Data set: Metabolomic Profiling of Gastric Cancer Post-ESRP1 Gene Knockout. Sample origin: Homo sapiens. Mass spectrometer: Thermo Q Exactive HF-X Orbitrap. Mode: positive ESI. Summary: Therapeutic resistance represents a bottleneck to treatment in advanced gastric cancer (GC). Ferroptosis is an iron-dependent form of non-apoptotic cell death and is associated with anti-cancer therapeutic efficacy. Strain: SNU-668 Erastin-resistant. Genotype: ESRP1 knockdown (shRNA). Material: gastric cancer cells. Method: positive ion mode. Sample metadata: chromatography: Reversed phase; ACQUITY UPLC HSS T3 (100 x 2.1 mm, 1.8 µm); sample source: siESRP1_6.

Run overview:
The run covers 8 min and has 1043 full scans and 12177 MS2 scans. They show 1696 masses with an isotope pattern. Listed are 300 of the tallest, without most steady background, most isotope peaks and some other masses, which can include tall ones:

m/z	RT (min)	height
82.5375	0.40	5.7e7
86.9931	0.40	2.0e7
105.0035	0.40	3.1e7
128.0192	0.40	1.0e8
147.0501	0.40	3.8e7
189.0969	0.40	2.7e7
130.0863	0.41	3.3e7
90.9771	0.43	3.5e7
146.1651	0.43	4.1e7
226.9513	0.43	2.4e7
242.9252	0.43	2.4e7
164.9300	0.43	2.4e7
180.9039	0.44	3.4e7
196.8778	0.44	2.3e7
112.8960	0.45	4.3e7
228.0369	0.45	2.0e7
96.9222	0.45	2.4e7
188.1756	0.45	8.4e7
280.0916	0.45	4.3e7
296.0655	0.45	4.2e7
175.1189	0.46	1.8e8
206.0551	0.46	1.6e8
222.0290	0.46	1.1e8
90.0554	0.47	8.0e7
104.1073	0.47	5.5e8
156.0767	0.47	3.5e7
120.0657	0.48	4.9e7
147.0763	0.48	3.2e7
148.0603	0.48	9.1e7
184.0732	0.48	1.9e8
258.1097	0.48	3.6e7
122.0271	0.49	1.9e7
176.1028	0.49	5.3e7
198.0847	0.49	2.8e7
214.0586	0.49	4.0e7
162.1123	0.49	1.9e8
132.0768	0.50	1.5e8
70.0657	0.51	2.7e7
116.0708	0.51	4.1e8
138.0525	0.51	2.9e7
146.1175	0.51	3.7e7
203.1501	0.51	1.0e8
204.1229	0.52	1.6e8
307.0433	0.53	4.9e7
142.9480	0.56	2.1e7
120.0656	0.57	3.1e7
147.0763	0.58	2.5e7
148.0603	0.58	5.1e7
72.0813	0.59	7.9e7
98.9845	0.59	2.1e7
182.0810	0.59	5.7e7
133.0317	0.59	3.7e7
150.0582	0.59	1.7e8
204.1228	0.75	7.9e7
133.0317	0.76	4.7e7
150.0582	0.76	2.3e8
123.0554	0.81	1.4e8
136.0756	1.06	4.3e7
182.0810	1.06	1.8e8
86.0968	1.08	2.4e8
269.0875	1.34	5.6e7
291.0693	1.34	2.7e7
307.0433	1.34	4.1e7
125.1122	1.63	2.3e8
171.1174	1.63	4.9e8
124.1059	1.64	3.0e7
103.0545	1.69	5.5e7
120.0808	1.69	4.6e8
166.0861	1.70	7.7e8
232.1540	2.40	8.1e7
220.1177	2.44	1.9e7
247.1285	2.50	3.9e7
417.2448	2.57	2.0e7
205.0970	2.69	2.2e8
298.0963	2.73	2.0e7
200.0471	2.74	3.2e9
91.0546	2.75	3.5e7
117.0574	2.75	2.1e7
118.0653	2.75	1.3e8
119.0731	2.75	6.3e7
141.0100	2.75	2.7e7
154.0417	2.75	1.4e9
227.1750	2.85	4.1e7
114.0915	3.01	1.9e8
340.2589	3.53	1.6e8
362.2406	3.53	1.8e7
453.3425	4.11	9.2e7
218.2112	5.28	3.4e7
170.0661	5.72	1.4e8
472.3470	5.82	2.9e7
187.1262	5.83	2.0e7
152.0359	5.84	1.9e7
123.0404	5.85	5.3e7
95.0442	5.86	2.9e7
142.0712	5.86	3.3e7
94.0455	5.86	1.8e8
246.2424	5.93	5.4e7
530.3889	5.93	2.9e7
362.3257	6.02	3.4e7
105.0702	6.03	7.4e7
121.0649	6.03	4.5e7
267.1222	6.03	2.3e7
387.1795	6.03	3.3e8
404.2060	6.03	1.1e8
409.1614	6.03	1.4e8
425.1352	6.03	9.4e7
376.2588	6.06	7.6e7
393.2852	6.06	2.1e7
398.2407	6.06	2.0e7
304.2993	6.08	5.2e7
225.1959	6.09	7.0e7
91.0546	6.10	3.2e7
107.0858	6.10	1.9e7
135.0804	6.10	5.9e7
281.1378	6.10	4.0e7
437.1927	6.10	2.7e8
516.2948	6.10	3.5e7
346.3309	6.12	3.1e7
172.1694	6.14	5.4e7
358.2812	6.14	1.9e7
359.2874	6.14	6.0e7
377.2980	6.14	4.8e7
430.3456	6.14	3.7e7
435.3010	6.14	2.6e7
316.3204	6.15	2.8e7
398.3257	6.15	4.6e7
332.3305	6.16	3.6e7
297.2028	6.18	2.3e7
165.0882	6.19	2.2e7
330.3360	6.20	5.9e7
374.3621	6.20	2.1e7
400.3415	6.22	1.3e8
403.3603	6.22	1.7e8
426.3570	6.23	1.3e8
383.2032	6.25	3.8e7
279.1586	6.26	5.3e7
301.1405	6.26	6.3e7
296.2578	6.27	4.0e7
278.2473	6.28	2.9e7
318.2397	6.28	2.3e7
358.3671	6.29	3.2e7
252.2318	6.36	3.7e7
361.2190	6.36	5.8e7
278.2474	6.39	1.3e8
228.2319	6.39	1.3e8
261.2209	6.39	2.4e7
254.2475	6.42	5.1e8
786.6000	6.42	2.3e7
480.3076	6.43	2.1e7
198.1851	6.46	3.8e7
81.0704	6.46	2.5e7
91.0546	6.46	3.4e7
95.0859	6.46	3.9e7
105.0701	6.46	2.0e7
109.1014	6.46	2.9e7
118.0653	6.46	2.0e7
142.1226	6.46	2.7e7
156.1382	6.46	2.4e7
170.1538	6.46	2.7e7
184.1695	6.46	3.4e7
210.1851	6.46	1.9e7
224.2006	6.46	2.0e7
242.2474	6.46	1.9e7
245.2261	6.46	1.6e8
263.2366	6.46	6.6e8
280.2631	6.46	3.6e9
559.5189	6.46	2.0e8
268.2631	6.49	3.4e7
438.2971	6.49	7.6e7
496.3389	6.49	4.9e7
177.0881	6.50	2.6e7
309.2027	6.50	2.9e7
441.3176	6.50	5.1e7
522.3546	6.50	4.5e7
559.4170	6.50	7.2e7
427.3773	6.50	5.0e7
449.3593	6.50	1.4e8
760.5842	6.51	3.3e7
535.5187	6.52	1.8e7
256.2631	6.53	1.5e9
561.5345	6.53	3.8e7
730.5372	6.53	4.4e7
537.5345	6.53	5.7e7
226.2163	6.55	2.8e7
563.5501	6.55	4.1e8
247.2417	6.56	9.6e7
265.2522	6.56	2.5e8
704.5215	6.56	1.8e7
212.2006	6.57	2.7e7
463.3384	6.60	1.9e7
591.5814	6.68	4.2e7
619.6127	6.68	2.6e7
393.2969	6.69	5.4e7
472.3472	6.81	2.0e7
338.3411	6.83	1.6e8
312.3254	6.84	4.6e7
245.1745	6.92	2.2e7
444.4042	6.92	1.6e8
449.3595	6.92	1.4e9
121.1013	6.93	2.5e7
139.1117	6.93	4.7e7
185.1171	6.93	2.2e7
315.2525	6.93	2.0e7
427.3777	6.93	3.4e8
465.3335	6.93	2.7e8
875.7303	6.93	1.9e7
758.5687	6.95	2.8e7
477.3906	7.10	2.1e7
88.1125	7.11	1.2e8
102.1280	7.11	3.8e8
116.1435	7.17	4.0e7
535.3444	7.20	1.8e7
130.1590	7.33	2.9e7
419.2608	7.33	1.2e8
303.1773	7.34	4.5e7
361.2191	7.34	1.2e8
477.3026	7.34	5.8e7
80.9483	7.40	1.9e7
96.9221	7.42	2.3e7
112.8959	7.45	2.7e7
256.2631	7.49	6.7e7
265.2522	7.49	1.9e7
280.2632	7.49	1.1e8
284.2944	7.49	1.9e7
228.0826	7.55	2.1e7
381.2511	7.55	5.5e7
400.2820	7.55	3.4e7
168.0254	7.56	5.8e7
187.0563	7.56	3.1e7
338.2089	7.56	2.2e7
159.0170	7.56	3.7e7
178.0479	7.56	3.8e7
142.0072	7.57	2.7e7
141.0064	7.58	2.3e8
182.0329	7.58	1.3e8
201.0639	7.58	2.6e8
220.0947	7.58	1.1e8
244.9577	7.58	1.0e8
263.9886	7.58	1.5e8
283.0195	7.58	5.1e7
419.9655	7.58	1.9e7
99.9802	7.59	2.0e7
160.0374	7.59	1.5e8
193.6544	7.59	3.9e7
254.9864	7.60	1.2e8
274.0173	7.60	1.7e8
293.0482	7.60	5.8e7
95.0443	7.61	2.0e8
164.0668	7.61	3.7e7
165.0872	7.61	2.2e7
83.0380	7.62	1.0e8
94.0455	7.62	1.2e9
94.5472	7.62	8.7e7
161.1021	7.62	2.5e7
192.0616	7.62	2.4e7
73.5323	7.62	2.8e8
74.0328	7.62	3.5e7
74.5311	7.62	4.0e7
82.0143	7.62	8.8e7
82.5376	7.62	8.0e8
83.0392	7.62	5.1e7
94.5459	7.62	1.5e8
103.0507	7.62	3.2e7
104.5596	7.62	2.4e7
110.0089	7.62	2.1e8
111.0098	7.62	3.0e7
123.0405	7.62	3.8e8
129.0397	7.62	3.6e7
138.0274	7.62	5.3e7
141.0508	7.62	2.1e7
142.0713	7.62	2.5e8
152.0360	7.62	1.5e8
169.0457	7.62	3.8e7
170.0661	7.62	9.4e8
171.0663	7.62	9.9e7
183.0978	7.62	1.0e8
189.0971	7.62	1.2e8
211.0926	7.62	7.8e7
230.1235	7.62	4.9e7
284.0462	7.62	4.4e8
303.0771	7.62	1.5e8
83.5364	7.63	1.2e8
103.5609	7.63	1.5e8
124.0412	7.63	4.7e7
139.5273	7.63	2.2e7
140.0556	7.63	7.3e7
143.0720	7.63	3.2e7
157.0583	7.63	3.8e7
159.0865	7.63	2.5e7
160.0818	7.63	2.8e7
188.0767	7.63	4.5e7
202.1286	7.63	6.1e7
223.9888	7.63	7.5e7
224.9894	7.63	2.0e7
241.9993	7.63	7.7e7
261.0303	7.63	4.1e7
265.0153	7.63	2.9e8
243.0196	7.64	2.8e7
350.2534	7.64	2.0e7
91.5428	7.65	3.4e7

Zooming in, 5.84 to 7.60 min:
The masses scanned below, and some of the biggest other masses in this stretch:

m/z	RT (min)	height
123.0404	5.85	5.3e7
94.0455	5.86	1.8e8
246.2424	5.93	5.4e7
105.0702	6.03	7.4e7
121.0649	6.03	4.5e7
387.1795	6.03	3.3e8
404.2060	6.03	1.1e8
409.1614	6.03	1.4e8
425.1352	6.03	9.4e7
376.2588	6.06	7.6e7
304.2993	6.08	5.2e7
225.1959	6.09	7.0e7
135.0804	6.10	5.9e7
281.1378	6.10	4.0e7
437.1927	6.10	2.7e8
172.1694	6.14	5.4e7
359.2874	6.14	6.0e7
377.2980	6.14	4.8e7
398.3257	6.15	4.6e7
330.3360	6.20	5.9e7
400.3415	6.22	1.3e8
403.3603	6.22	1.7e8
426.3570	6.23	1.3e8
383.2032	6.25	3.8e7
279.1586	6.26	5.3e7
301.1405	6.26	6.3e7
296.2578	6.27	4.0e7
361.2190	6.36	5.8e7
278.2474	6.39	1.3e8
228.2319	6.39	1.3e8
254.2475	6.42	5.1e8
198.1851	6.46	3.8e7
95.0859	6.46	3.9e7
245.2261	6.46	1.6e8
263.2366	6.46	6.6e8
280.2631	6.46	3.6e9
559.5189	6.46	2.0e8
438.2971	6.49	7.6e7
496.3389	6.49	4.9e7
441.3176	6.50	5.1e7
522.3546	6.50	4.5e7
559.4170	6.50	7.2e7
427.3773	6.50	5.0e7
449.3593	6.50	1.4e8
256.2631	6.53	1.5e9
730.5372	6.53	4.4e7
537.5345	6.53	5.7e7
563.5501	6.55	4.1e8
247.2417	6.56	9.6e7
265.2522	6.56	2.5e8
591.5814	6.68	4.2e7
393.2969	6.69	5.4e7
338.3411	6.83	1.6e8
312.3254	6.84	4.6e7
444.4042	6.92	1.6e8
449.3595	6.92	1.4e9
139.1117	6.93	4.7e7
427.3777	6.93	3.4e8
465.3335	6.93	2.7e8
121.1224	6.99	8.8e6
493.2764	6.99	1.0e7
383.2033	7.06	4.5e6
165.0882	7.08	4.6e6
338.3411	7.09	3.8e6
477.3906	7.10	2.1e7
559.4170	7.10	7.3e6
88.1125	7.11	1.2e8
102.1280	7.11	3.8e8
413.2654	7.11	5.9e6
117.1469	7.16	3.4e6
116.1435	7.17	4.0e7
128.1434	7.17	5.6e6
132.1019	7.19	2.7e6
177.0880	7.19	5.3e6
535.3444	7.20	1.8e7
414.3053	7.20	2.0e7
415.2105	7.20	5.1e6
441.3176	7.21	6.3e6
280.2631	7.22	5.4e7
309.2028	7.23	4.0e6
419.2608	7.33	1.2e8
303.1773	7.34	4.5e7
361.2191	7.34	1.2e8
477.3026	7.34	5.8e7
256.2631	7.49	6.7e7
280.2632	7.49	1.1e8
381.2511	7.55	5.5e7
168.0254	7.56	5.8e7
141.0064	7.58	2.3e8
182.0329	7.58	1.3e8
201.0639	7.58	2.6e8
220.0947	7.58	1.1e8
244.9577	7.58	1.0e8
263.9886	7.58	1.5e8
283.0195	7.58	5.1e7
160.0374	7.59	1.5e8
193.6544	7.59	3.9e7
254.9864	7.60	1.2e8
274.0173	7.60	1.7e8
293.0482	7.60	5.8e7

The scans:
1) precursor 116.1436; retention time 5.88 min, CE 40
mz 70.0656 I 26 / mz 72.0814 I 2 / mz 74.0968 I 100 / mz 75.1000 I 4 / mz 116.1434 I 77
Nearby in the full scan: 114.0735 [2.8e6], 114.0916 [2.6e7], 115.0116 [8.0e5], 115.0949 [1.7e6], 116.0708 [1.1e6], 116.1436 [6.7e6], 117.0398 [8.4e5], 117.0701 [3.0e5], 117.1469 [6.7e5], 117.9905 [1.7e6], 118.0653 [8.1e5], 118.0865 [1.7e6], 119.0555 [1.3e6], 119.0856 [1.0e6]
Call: Likely formula C7H17N ([M+H]+, ion C7H18N+). (p = 0.89). Likely class: Organonitrogen compounds.
Ranked candidates for C7H17N [M+H]+:
0.17 Butylisopropylamine, CCCCNC(C)C
0.03 methanidyl(dipropyl)azanium, [CH2-][NH+](CCC)CCC
0.80 something else
Peak assignments:
116.1434 = precursor
74.0968 = C4H12N+ (C3H6 lost)

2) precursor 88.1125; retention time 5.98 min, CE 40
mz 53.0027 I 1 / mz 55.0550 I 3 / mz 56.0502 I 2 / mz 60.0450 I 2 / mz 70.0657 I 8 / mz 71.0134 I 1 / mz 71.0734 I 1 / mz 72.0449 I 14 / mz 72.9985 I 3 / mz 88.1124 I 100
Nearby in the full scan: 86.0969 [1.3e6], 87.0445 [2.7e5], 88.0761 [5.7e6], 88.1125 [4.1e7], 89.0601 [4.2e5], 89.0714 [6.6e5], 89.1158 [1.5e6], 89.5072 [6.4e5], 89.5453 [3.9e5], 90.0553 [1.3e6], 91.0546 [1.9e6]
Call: No confident formula. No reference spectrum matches.

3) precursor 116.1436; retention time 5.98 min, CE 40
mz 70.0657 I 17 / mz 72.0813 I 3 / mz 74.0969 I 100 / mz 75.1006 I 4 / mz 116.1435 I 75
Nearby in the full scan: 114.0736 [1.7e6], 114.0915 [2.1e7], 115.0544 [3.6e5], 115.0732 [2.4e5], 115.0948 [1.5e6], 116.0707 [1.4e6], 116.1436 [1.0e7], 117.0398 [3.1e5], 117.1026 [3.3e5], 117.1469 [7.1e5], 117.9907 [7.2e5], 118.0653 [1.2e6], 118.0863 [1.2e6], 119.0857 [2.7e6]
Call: Likely formula C7H17N ([M+H]+, ion C7H18N+). (p = 0.89). Likely class: Organonitrogen compounds.
Ranked candidates for C7H17N [M+H]+:
0.17 Butylisopropylamine, CCCCNC(C)C
0.03 methanidyl(dipropyl)azanium, [CH2-][NH+](CCC)CCC
0.80 something else
Peak assignments:
116.1435 = precursor
74.0969 = C4H12N+ (C3H6 lost)

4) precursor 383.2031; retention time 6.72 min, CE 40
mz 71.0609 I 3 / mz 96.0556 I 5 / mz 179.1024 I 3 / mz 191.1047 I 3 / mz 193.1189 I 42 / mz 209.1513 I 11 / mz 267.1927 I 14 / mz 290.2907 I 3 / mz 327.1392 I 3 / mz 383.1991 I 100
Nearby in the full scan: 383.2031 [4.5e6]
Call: Small ions: 96.0556 C4H6N3+, 71.0609 C3H7N2+. No confident formula. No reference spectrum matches.

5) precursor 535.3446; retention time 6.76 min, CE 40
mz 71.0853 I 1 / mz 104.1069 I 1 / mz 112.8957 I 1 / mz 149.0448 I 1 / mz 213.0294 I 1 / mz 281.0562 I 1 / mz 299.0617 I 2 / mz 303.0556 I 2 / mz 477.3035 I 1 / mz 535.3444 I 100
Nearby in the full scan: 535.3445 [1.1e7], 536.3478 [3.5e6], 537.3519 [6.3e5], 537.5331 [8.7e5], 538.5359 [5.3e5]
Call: Likely siloxane background ion. A better scan would help confirm this. (p = 0.93)

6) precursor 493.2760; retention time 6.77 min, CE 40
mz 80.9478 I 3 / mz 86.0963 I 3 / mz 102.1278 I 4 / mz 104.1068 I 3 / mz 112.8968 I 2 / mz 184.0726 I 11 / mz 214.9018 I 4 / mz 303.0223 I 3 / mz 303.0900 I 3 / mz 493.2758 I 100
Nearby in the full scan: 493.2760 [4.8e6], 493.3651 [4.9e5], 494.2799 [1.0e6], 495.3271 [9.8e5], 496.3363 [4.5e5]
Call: Small ions: 104.1068 C5H14NO+, 102.1278 C6H16N+, 86.0963 C5H12N+. No confident formula. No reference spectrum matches.

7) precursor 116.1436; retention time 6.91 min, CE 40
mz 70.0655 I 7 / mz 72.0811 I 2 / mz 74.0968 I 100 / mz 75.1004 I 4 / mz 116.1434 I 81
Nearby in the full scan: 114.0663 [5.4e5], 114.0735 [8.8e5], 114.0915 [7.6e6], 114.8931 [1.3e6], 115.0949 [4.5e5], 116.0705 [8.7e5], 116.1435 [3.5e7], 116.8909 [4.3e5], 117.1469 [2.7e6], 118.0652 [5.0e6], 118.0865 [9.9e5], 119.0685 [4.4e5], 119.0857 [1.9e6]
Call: Likely formula C7H17N ([M+H]+, ion C7H18N+). (p = 0.89). Likely class: Organonitrogen compounds.
Ranked candidates for C7H17N [M+H]+:
0.17 Butylisopropylamine, CCCCNC(C)C
0.03 methanidyl(dipropyl)azanium, [CH2-][NH+](CCC)CCC
0.80 something else
Peak assignments:
116.1434 = precursor
74.0968 = C4H12N+ (C3H6 lost)

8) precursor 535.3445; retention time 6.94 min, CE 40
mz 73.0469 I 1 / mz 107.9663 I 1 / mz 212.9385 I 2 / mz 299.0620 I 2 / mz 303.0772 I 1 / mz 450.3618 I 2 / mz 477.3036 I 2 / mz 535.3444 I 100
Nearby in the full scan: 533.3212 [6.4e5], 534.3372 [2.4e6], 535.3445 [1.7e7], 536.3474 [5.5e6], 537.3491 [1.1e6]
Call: Likely siloxane background ion. (p = 0.95)

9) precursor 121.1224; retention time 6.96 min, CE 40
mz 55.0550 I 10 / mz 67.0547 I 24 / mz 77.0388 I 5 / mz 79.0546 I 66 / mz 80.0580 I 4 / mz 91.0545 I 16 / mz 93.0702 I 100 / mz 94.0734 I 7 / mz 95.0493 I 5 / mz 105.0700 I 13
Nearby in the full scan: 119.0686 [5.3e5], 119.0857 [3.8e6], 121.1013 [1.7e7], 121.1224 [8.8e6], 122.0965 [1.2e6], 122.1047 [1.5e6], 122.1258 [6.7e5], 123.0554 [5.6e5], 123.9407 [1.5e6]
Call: No confident formula. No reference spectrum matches. The spectrum may be mixed.

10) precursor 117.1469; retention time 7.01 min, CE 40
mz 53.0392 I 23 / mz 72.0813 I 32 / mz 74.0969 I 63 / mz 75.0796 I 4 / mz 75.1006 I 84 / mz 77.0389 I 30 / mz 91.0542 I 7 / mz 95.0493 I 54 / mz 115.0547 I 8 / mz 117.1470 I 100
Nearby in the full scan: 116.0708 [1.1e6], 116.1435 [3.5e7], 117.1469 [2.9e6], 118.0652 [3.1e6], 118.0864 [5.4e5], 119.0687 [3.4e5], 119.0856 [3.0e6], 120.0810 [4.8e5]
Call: Tentative composition C7H18N+. The selected precursor is its M+1 isotope peak.

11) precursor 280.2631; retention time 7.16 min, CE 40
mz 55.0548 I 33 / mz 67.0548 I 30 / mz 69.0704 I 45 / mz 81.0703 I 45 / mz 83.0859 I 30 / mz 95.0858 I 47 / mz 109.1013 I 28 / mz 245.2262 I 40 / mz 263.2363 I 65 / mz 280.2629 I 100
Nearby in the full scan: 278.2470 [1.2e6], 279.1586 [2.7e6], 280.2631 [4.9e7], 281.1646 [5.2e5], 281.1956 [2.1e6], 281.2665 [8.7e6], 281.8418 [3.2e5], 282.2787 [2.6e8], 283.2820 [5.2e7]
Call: A weak lead: FA 18:2 amide, C18H33NO, [M+H]+. (p = 0.66).
Peak assignments:
280.2629 = precursor
263.2363 = C18H31O+ (NH3 lost)
245.2262 = C18H29+ (H2O + NH3 lost)
109.1013 = C8H13+
95.0858 = C7H11+
83.0859 = C6H11+
81.0703 = C6H9+
69.0704 = C5H9+
67.0548 = C5H7+
55.0548 = C4H7+

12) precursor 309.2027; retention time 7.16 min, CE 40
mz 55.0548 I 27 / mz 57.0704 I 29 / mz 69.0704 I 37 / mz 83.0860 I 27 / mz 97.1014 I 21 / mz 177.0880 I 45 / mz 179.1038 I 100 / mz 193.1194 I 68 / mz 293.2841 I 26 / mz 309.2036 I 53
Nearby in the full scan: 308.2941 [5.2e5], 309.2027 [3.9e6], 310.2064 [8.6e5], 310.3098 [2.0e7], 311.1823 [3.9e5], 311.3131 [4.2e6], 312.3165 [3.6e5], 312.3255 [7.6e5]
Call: Tentative composition C16H30NaO4+. This spectrum alone may not be enough to confirm it. (p = 0.64).
Peak assignments:
309.2036 = precursor
193.1194 = C10H18NaO2+
179.1038 = C9H16NaO2+
177.0880 = C9H14NaO2+
97.1014 = C7H13+
83.0860 = C6H11+
69.0704 = C5H9+
57.0704 = C4H9+
55.0548 = C4H7+

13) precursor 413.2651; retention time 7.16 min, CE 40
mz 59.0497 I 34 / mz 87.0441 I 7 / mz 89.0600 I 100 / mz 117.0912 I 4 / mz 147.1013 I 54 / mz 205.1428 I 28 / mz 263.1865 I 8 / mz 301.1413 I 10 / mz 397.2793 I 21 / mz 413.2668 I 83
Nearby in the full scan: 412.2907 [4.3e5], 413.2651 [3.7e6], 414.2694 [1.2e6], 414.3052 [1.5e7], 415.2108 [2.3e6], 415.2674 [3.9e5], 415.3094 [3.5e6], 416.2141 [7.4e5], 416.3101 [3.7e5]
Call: Small ions: 147.1013 C7H15O3+, 89.0600 C4H9O2+, 87.0441 C4H7O2+, 59.0497 C3H7O+. No confident formula. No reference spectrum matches.

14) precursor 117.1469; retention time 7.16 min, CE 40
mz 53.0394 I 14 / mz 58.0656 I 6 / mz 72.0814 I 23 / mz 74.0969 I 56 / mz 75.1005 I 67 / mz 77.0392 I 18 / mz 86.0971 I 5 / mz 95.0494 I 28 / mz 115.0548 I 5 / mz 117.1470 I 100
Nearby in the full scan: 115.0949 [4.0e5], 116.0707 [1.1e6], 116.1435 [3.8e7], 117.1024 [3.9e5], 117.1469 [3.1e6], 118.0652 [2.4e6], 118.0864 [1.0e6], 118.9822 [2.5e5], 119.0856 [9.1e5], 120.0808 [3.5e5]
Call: Ion formula C7H18N+; adduct and structure open. The selected precursor is its M+1 isotope peak.

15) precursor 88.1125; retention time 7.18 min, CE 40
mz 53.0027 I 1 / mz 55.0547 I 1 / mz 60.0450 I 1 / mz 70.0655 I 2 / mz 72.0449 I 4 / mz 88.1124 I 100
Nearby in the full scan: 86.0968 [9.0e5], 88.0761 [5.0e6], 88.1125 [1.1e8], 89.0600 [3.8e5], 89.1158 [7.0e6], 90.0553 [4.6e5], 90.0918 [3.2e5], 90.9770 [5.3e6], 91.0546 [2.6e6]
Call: No confident formula. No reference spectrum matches.

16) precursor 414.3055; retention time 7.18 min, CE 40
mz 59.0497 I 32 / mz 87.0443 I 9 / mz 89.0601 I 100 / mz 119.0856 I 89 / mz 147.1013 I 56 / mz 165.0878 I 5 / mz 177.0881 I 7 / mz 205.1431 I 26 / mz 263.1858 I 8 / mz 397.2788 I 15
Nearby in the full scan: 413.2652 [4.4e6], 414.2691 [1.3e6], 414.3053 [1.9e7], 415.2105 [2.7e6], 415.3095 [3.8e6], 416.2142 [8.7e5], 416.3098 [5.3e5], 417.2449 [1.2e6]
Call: Likely formula C19H40O8 ([M+NH4]+, ion C19H44NO8+). (p = 0.77).
Peak assignments:
397.2788 = C19H41O8+ (NH3 lost)
205.1431 = C10H21O4+
147.1013 = C7H15O3+
119.0856 = C9H11+
89.0601 = C4H9O2+
87.0443 = C4H7O2+
59.0497 = C3H7O+

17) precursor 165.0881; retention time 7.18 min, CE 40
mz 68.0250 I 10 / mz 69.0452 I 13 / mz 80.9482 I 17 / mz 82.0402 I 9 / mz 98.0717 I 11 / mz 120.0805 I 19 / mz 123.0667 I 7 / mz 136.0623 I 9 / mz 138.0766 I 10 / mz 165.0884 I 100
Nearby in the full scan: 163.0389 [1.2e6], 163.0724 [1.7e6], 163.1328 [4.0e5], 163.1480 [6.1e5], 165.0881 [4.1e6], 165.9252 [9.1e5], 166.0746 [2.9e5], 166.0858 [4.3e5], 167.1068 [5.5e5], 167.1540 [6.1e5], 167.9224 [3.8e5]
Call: Tentative composition C6H9N6+. This spectrum alone may not be enough to confirm it. (p = 0.83).
Peak assignments:
165.0884 = precursor
138.0766 = C5H8N5+ (HCN lost)
136.0623 = C5H6N5+ (CH3N lost)
123.0667 = C5H7N4+ (CH2N2 lost)
98.0717 = C4H8N3+ (C2HN3 lost)
82.0402 = C3H4N3+ (C3H5N3 lost)
69.0452 = C3H5N2+ (C3H4N4 lost)

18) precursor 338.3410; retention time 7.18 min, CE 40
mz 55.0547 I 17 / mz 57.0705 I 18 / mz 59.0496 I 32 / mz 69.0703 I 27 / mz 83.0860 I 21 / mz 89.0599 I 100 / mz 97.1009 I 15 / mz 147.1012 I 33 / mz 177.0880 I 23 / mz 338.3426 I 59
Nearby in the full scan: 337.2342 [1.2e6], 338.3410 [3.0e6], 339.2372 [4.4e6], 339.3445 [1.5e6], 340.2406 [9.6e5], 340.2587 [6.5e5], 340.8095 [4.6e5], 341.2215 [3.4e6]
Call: Ion formula C22H44NO+; adduct and structure open.

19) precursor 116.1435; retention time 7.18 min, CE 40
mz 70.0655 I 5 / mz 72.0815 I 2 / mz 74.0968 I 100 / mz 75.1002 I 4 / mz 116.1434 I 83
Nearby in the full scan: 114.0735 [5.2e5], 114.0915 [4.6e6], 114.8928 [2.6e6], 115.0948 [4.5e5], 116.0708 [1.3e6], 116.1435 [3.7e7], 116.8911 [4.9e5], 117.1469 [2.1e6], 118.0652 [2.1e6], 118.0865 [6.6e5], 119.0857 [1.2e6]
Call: Likely formula C7H17N ([M+H]+, ion C7H18N+). (p = 0.89). Likely class: Organonitrogen compounds.
Ranked candidates for C7H17N [M+H]+:
0.17 Butylisopropylamine, CCCCNC(C)C
0.03 methanidyl(dipropyl)azanium, [CH2-][NH+](CCC)CCC
0.80 something else
Peak assignments:
116.1434 = precursor
74.0968 = C4H12N+ (C3H6 lost)

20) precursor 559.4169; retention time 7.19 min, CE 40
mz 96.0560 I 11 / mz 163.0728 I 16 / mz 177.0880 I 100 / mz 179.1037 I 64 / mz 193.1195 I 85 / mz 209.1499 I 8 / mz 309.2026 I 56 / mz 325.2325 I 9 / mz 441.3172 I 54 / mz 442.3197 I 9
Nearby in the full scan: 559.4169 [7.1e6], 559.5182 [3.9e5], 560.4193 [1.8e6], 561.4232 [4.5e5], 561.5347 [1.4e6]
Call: Small ions: 96.0560 C4H6N3+. Candidate ion formulas, none certain: C27H55N6O6+ 0.48. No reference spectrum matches.

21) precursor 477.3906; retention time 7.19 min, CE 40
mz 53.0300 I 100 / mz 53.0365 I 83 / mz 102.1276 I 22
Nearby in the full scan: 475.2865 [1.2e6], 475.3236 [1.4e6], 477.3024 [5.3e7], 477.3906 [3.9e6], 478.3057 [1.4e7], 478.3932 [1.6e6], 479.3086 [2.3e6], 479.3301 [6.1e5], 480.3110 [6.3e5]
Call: Ion formula C28H54NaO4+; adduct and structure open. Another ion of the same compound would help confirm this. The spectrum may be mixed.

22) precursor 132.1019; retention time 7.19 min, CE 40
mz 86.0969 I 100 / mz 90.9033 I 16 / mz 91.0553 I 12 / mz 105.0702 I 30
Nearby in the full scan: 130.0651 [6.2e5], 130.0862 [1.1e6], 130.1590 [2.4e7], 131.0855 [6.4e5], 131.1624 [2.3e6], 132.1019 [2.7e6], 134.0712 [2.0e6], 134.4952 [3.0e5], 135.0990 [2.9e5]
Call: Likely formula C6H13NO2 ([M+H]+, ion C6H14NO2+). (p = 0.82). Likely class: Carboxylic acids and derivatives.
Ranked candidates for C6H13NO2 [M+H]+:
0.27 Leucine, CC(C)CC(N)C(=O)O
0.73 something else
Peak assignments:
86.0969 = C5H12N+ (CH2O2 lost)

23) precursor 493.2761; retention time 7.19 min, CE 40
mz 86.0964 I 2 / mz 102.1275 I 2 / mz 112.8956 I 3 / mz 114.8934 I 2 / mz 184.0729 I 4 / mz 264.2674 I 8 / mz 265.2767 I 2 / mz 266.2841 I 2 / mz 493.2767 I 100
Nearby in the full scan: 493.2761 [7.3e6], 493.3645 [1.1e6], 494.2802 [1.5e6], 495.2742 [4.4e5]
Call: Small ions: 102.1275 C6H16N+, 86.0964 C5H12N+. No confident formula. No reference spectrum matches.

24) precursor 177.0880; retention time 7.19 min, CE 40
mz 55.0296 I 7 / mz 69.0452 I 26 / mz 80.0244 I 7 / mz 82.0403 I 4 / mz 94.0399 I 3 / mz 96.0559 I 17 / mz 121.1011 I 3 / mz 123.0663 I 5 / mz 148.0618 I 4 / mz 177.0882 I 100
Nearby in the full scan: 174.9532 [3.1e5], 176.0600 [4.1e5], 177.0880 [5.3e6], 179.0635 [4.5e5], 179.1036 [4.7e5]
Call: Likely formula C7H8N6 ([M+H]+, ion C7H9N6+). (p = 0.79).
Peak assignments:
177.0882 = precursor
148.0618 = C6H6N5+ (CH3N lost)
123.0663 = C5H7N4+ (C2H2N2 lost)
96.0559 = C4H6N3+ (C3H3N3 lost)
94.0399 = C4H4N3+ (C3H5N3 lost)
82.0403 = C3H4N3+ (C4H5N3 lost)
80.0244 = C3H2N3+ (C4H7N3 lost)
69.0452 = C3H5N2+
55.0296 = C2H3N2+

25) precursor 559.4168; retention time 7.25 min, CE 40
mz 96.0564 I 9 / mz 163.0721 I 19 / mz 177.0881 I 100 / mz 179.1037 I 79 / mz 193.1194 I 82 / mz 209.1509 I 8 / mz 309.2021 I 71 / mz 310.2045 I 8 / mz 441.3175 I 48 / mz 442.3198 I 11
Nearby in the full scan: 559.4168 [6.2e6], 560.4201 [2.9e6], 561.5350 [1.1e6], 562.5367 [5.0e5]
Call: No confident formula. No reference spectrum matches.

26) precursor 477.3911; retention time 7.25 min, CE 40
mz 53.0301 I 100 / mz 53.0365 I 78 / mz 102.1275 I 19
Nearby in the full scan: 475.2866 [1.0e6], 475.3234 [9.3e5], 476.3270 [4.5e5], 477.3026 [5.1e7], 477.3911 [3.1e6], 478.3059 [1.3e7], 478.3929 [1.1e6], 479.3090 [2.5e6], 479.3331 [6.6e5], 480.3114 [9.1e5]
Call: Ion formula C28H54NaO4+; adduct and structure open. Another ion of the same compound would help confirm this. The spectrum may be mixed.

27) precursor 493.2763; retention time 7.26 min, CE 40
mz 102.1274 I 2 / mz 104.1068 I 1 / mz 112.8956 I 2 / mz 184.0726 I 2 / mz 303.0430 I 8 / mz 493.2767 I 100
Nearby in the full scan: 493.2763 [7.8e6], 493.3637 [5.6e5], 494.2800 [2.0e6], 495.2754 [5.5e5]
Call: Ion formula C22H46KO9+; adduct and structure open. Another ion of the same compound would help confirm this.

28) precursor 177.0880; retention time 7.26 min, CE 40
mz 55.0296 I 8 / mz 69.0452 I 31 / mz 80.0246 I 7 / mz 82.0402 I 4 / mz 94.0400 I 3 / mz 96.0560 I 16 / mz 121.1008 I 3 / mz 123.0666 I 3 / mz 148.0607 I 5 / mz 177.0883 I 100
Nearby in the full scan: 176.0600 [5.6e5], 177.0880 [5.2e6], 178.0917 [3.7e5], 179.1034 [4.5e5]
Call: Likely formula C7H8N6 ([M+H]+, ion C7H9N6+). (p = 0.79).
Peak assignments:
177.0883 = precursor
123.0666 = C5H7N4+ (C2H2N2 lost)
96.0560 = C4H6N3+ (C3H3N3 lost)
94.0400 = C4H4N3+ (C3H5N3 lost)
82.0402 = C3H4N3+ (C4H5N3 lost)
80.0246 = C3H2N3+ (C4H7N3 lost)
69.0452 = C3H5N2+
55.0296 = C2H3N2+

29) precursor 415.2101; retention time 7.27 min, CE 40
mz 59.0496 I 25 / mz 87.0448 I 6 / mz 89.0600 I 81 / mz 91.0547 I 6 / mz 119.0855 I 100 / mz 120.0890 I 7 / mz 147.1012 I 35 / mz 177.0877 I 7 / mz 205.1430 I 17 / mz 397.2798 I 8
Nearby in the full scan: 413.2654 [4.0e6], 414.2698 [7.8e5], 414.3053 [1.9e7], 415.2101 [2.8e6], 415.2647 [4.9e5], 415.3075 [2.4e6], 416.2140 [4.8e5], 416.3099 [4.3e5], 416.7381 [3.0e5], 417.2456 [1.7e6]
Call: Ion formula C24H31O6+; adduct and structure open. A better scan would help confirm this. (p = 0.93) The spectrum may be mixed.
Peak assignments:
205.1430 = C10H21O4+
147.1012 = C7H15O3+
119.0855 = C9H11+
91.0547 = C7H7+
87.0448 = C4H7O2+
59.0496 = C3H7O+

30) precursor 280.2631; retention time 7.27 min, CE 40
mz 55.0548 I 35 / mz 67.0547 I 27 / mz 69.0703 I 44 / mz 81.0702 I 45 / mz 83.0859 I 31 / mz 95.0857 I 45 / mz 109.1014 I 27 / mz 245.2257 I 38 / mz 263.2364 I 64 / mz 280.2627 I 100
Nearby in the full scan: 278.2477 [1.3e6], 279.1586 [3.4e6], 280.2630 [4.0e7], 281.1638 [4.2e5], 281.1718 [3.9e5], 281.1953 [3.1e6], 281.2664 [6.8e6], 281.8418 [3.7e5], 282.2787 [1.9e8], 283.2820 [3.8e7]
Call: A weak lead: FA 18:2 amide, C18H33NO, [M+H]+. (p = 0.66).
Peak assignments:
280.2627 = precursor
263.2364 = C18H31O+ (NH3 lost)
245.2257 = C18H29+ (H2O + NH3 lost)
109.1014 = C8H13+
95.0857 = C7H11+
83.0859 = C6H11+
81.0702 = C6H9+
69.0703 = C5H9+
67.0547 = C5H7+
55.0548 = C4H7+

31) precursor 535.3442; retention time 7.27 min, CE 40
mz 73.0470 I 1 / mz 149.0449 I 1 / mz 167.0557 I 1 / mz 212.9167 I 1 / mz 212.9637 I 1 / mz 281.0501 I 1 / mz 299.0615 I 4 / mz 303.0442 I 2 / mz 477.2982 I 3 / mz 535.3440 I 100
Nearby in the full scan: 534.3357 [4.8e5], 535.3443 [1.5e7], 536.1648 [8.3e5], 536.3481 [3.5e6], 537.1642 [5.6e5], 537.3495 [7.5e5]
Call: Small ions: 149.0449 C5H9O5+. No confident formula. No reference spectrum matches.

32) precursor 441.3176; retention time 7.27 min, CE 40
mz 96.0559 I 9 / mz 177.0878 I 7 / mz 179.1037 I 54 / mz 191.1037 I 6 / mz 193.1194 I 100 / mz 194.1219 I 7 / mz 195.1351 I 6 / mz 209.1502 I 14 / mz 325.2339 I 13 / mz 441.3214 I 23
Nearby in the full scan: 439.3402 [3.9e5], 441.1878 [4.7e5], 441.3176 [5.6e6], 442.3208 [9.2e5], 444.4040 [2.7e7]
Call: Small ions: 96.0559 C4H6N3+. Candidate ion formulas, none certain: C21H41N6O4+ 0.32. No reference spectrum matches.

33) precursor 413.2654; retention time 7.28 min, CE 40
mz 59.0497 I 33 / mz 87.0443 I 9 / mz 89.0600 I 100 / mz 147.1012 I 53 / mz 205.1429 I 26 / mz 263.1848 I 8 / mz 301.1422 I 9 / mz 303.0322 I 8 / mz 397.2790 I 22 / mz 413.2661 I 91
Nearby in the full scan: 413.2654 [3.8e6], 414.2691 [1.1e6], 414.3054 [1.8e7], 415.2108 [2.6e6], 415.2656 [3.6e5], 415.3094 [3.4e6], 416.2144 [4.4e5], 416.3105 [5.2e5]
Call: Small ions: 89.0600 C4H9O2+, 87.0443 C4H7O2+, 59.0497 C3H7O+. No confident formula. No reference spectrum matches.

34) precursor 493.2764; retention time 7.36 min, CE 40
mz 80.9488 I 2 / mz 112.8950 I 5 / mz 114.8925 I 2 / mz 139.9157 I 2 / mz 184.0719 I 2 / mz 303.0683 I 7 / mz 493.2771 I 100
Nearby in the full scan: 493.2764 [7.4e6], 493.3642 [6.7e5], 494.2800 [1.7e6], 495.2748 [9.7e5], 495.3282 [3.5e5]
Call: Ion formula C22H46KO9+; adduct and structure open. Another ion of the same compound would help confirm this.

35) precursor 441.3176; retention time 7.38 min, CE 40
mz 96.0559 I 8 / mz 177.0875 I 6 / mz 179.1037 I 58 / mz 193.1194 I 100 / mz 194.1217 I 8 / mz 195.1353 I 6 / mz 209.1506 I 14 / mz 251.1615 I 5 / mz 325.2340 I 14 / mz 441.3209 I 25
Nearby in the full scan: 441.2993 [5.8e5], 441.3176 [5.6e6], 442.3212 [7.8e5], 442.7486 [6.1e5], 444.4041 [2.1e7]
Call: Small ions: 96.0559 C4H6N3+. Candidate ion formulas, none certain: C21H41N6O4+ 0.38. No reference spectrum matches.

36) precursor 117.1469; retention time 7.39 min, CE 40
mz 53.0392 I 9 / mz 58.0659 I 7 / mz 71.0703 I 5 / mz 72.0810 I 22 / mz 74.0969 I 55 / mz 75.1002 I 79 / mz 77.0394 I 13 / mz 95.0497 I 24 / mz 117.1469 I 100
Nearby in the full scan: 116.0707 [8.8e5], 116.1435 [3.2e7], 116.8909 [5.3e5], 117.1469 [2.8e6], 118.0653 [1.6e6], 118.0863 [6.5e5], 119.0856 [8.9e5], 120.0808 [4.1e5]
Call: Ion formula C7H18N+; adduct and structure open. The selected precursor is its M+1 isotope peak.

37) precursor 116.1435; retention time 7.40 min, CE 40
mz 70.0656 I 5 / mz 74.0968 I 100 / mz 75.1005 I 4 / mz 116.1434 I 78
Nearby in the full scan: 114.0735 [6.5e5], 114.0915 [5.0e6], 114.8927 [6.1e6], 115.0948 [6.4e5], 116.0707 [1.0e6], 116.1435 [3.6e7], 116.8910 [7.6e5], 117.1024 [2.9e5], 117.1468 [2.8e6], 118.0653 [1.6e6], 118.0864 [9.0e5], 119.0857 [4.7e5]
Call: Likely formula C7H17N ([M+H]+, ion C7H18N+). (p = 0.89). Likely class: Organonitrogen compounds.
Ranked candidates for C7H17N [M+H]+:
0.17 Butylisopropylamine, CCCCNC(C)C
0.03 methanidyl(dipropyl)azanium, [CH2-][NH+](CCC)CCC
0.80 something else
Peak assignments:
116.1434 = precursor
74.0968 = C4H12N+ (C3H6 lost)

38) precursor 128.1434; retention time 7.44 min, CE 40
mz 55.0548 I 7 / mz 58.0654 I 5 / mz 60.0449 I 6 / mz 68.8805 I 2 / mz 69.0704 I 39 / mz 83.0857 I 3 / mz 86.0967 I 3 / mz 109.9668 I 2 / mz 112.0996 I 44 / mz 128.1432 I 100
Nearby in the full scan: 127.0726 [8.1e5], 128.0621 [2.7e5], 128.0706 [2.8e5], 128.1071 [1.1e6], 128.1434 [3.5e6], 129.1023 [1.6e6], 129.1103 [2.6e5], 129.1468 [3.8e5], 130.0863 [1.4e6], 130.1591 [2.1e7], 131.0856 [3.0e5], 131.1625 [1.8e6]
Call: Likely formula C8H17N ([M+H]+, ion C8H18N+). (p = 0.99).
Peak assignments:
128.1432 = precursor
86.0967 = C5H12N+ (C3H6 lost)
83.0857 = C6H11+ (C2H7N lost)
69.0704 = C5H9+ (C3H9N lost)
58.0654 = C3H8N+ (C5H10 lost)
55.0548 = C4H7+ (C4H11N lost)

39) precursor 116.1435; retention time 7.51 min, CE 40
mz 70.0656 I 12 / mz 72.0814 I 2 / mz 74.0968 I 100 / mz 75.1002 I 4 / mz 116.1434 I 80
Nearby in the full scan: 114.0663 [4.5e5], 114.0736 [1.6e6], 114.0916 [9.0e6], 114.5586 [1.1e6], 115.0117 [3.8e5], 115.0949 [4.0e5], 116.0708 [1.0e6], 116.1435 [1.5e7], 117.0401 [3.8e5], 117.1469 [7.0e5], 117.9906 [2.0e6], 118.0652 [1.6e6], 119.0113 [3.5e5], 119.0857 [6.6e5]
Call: Likely formula C7H17N ([M+H]+, ion C7H18N+). (p = 0.89). Likely class: Organonitrogen compounds.
Ranked candidates for C7H17N [M+H]+:
0.17 Butylisopropylamine, CCCCNC(C)C
0.03 methanidyl(dipropyl)azanium, [CH2-][NH+](CCC)CCC
0.80 something else
Peak assignments:
116.1434 = precursor
74.0968 = C4H12N+ (C3H6 lost)

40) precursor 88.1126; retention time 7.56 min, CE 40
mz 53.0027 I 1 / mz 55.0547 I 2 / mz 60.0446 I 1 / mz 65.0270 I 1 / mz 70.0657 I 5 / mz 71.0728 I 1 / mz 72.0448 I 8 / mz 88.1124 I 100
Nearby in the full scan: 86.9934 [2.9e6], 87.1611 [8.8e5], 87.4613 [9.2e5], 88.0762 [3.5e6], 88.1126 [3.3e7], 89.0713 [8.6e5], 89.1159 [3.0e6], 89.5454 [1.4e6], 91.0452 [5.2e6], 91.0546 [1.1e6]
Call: No confident formula. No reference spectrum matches.

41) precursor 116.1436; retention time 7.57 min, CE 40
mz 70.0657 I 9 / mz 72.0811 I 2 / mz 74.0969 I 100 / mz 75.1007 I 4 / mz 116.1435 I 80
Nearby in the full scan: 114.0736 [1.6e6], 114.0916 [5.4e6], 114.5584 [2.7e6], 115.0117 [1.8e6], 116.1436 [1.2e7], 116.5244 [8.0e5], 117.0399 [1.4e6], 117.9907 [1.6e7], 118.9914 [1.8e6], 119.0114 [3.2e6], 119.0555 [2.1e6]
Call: Likely formula C7H17N ([M+H]+, ion C7H18N+). (p = 0.89). Likely class: Organonitrogen compounds.
Ranked candidates for C7H17N [M+H]+:
0.17 Butylisopropylamine, CCCCNC(C)C
0.03 methanidyl(dipropyl)azanium, [CH2-][NH+](CCC)CCC
0.80 something else
Peak assignments:
116.1435 = precursor
74.0969 = C4H12N+ (C3H6 lost)

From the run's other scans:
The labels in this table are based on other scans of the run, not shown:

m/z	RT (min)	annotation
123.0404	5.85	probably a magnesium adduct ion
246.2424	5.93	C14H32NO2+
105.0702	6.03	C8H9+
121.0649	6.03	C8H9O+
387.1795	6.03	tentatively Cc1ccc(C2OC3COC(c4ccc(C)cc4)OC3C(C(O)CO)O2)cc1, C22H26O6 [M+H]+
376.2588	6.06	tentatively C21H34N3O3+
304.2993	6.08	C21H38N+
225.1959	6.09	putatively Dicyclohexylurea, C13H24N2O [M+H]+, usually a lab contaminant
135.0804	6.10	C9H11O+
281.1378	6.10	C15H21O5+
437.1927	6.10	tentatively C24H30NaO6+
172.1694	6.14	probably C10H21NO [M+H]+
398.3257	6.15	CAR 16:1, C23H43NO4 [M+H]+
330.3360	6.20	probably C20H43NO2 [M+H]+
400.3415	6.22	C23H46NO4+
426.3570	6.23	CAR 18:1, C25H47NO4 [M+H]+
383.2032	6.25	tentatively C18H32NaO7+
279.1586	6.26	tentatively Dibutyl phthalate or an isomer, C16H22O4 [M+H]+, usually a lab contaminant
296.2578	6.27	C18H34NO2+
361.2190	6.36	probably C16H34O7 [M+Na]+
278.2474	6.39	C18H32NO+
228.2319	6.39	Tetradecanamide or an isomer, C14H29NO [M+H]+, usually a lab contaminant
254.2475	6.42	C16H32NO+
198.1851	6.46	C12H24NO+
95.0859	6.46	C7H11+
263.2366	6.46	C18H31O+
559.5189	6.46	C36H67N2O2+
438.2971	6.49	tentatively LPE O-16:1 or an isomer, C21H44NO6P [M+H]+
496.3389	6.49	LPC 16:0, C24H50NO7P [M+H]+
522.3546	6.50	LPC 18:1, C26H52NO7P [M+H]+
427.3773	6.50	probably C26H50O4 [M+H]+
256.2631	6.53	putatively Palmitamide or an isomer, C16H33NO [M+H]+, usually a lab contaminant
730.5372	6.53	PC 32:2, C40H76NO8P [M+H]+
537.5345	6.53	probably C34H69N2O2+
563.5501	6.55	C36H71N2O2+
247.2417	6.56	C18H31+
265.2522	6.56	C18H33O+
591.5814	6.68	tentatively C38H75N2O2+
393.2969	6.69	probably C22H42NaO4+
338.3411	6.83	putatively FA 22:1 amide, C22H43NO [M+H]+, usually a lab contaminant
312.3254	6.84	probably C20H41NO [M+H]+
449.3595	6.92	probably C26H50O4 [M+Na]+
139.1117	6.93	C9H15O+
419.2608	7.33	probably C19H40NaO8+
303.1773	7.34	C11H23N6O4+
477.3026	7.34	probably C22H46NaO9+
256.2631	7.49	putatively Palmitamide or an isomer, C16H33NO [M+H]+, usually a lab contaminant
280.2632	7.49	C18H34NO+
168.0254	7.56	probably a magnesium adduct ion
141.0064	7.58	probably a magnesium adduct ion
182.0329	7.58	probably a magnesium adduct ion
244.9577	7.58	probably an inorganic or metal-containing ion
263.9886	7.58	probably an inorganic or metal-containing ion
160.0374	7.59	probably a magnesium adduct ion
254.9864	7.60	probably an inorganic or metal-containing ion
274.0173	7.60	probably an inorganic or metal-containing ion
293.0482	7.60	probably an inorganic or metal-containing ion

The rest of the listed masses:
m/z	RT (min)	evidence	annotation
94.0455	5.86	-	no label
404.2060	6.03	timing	probably [M+NH4]+ of the molecule that gives 387.1795 (C22H26O6)
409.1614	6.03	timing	probably [M+Na]+ of the molecule that gives 387.1795 (C22H26O6)
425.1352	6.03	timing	probably [M+K]+ of the molecule that gives 387.1795 (C22H26O6)
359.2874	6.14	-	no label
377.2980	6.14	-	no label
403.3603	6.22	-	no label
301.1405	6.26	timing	probably [M+Na]+ of the molecule that gives 279.1586 (tentatively Dibutyl phthalate or an isomer), usually a lab contaminant
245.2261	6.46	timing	probably [M+H-H2O]+ of the molecule that gives 263.2366 (C18H30O)
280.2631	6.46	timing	probably [M+NH4]+ of the molecule that gives 263.2366 (C18H30O)
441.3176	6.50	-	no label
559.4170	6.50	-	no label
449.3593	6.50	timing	probably [M+Na]+ of the molecule that gives 427.3773 (C26H50O4)
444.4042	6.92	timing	probably [M+NH4]+ of the molecule that gives 449.3595 (C26H50O4)
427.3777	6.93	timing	probably [M+H]+ of the molecule that gives 449.3595 (C26H50O4)
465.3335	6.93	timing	probably [M+K]+ of the molecule that gives 449.3595 (C26H50O4)
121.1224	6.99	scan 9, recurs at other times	no label (perhaps background, or a peak's tail)
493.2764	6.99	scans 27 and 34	probably C22H46KO9+
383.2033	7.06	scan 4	no label
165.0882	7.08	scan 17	tentatively C6H9N6+
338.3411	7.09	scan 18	probably C22H44NO+
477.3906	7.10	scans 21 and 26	probably C28H54NaO4+ (the spectrum may be mixed)
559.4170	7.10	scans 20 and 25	no label
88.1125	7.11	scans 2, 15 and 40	no label
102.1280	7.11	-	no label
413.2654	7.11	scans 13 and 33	no label
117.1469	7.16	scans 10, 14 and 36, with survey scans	probably an isotope peak of 116.1435
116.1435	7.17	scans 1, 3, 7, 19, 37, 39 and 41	probably C7H17N [M+H]+
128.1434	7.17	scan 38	probably C8H17N [M+H]+
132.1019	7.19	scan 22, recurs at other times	probably C6H13NO2 [M+H]+ (perhaps background, or a peak's tail)
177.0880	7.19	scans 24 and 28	probably C7H8N6 [M+H]+
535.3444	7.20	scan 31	no label
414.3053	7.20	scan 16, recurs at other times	probably C19H40O8 [M+NH4]+ (perhaps background, or a peak's tail)
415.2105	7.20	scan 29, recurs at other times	probably C24H31O6+ (the spectrum may be mixed) (perhaps background, or a peak's tail)
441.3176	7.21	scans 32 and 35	no label
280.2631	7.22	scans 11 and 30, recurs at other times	tentatively FA 18:2 amide, C18H33NO [M+H]+ (perhaps background, or a peak's tail)
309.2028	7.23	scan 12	tentatively C16H30NaO4+
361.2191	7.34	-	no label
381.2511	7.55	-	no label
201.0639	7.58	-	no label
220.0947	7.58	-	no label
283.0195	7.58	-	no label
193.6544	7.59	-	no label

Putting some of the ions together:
- At 6.03 min, 4 masses probably come from one molecule, tentatively Cc1ccc(C2OC3COC(c4ccc(C)cc4)OC3C(C(O)CO)O2)cc1 (C22H26O6): 387.1795 [M+H]+, 409.1614 [M+Na]+, 404.2060 [M+NH4]+ and 425.1352 [M+K]+.
- At 6.26 min, 2 masses probably come from one molecule, tentatively Dibutyl phthalate or an isomer (C16H22O4), usually a lab contaminant: 279.1586 [M+H]+ and 301.1405 [M+Na]+.
- At 6.46 min, 3 masses probably come from one molecule, C18H30O: 263.2366 [M+H]+, 280.2631 [M+NH4]+ and 245.2261 [M+H-H2O]+.
- At 6.50 min, 2 masses probably come from one molecule, C26H50O4: 427.3773 [M+H]+ and 449.3593 [M+Na]+.
- At 6.92 min, 4 masses probably come from one molecule, C26H50O4: 449.3595 [M+Na]+, 427.3777 [M+H]+, 444.4042 [M+NH4]+ and 465.3335 [M+K]+.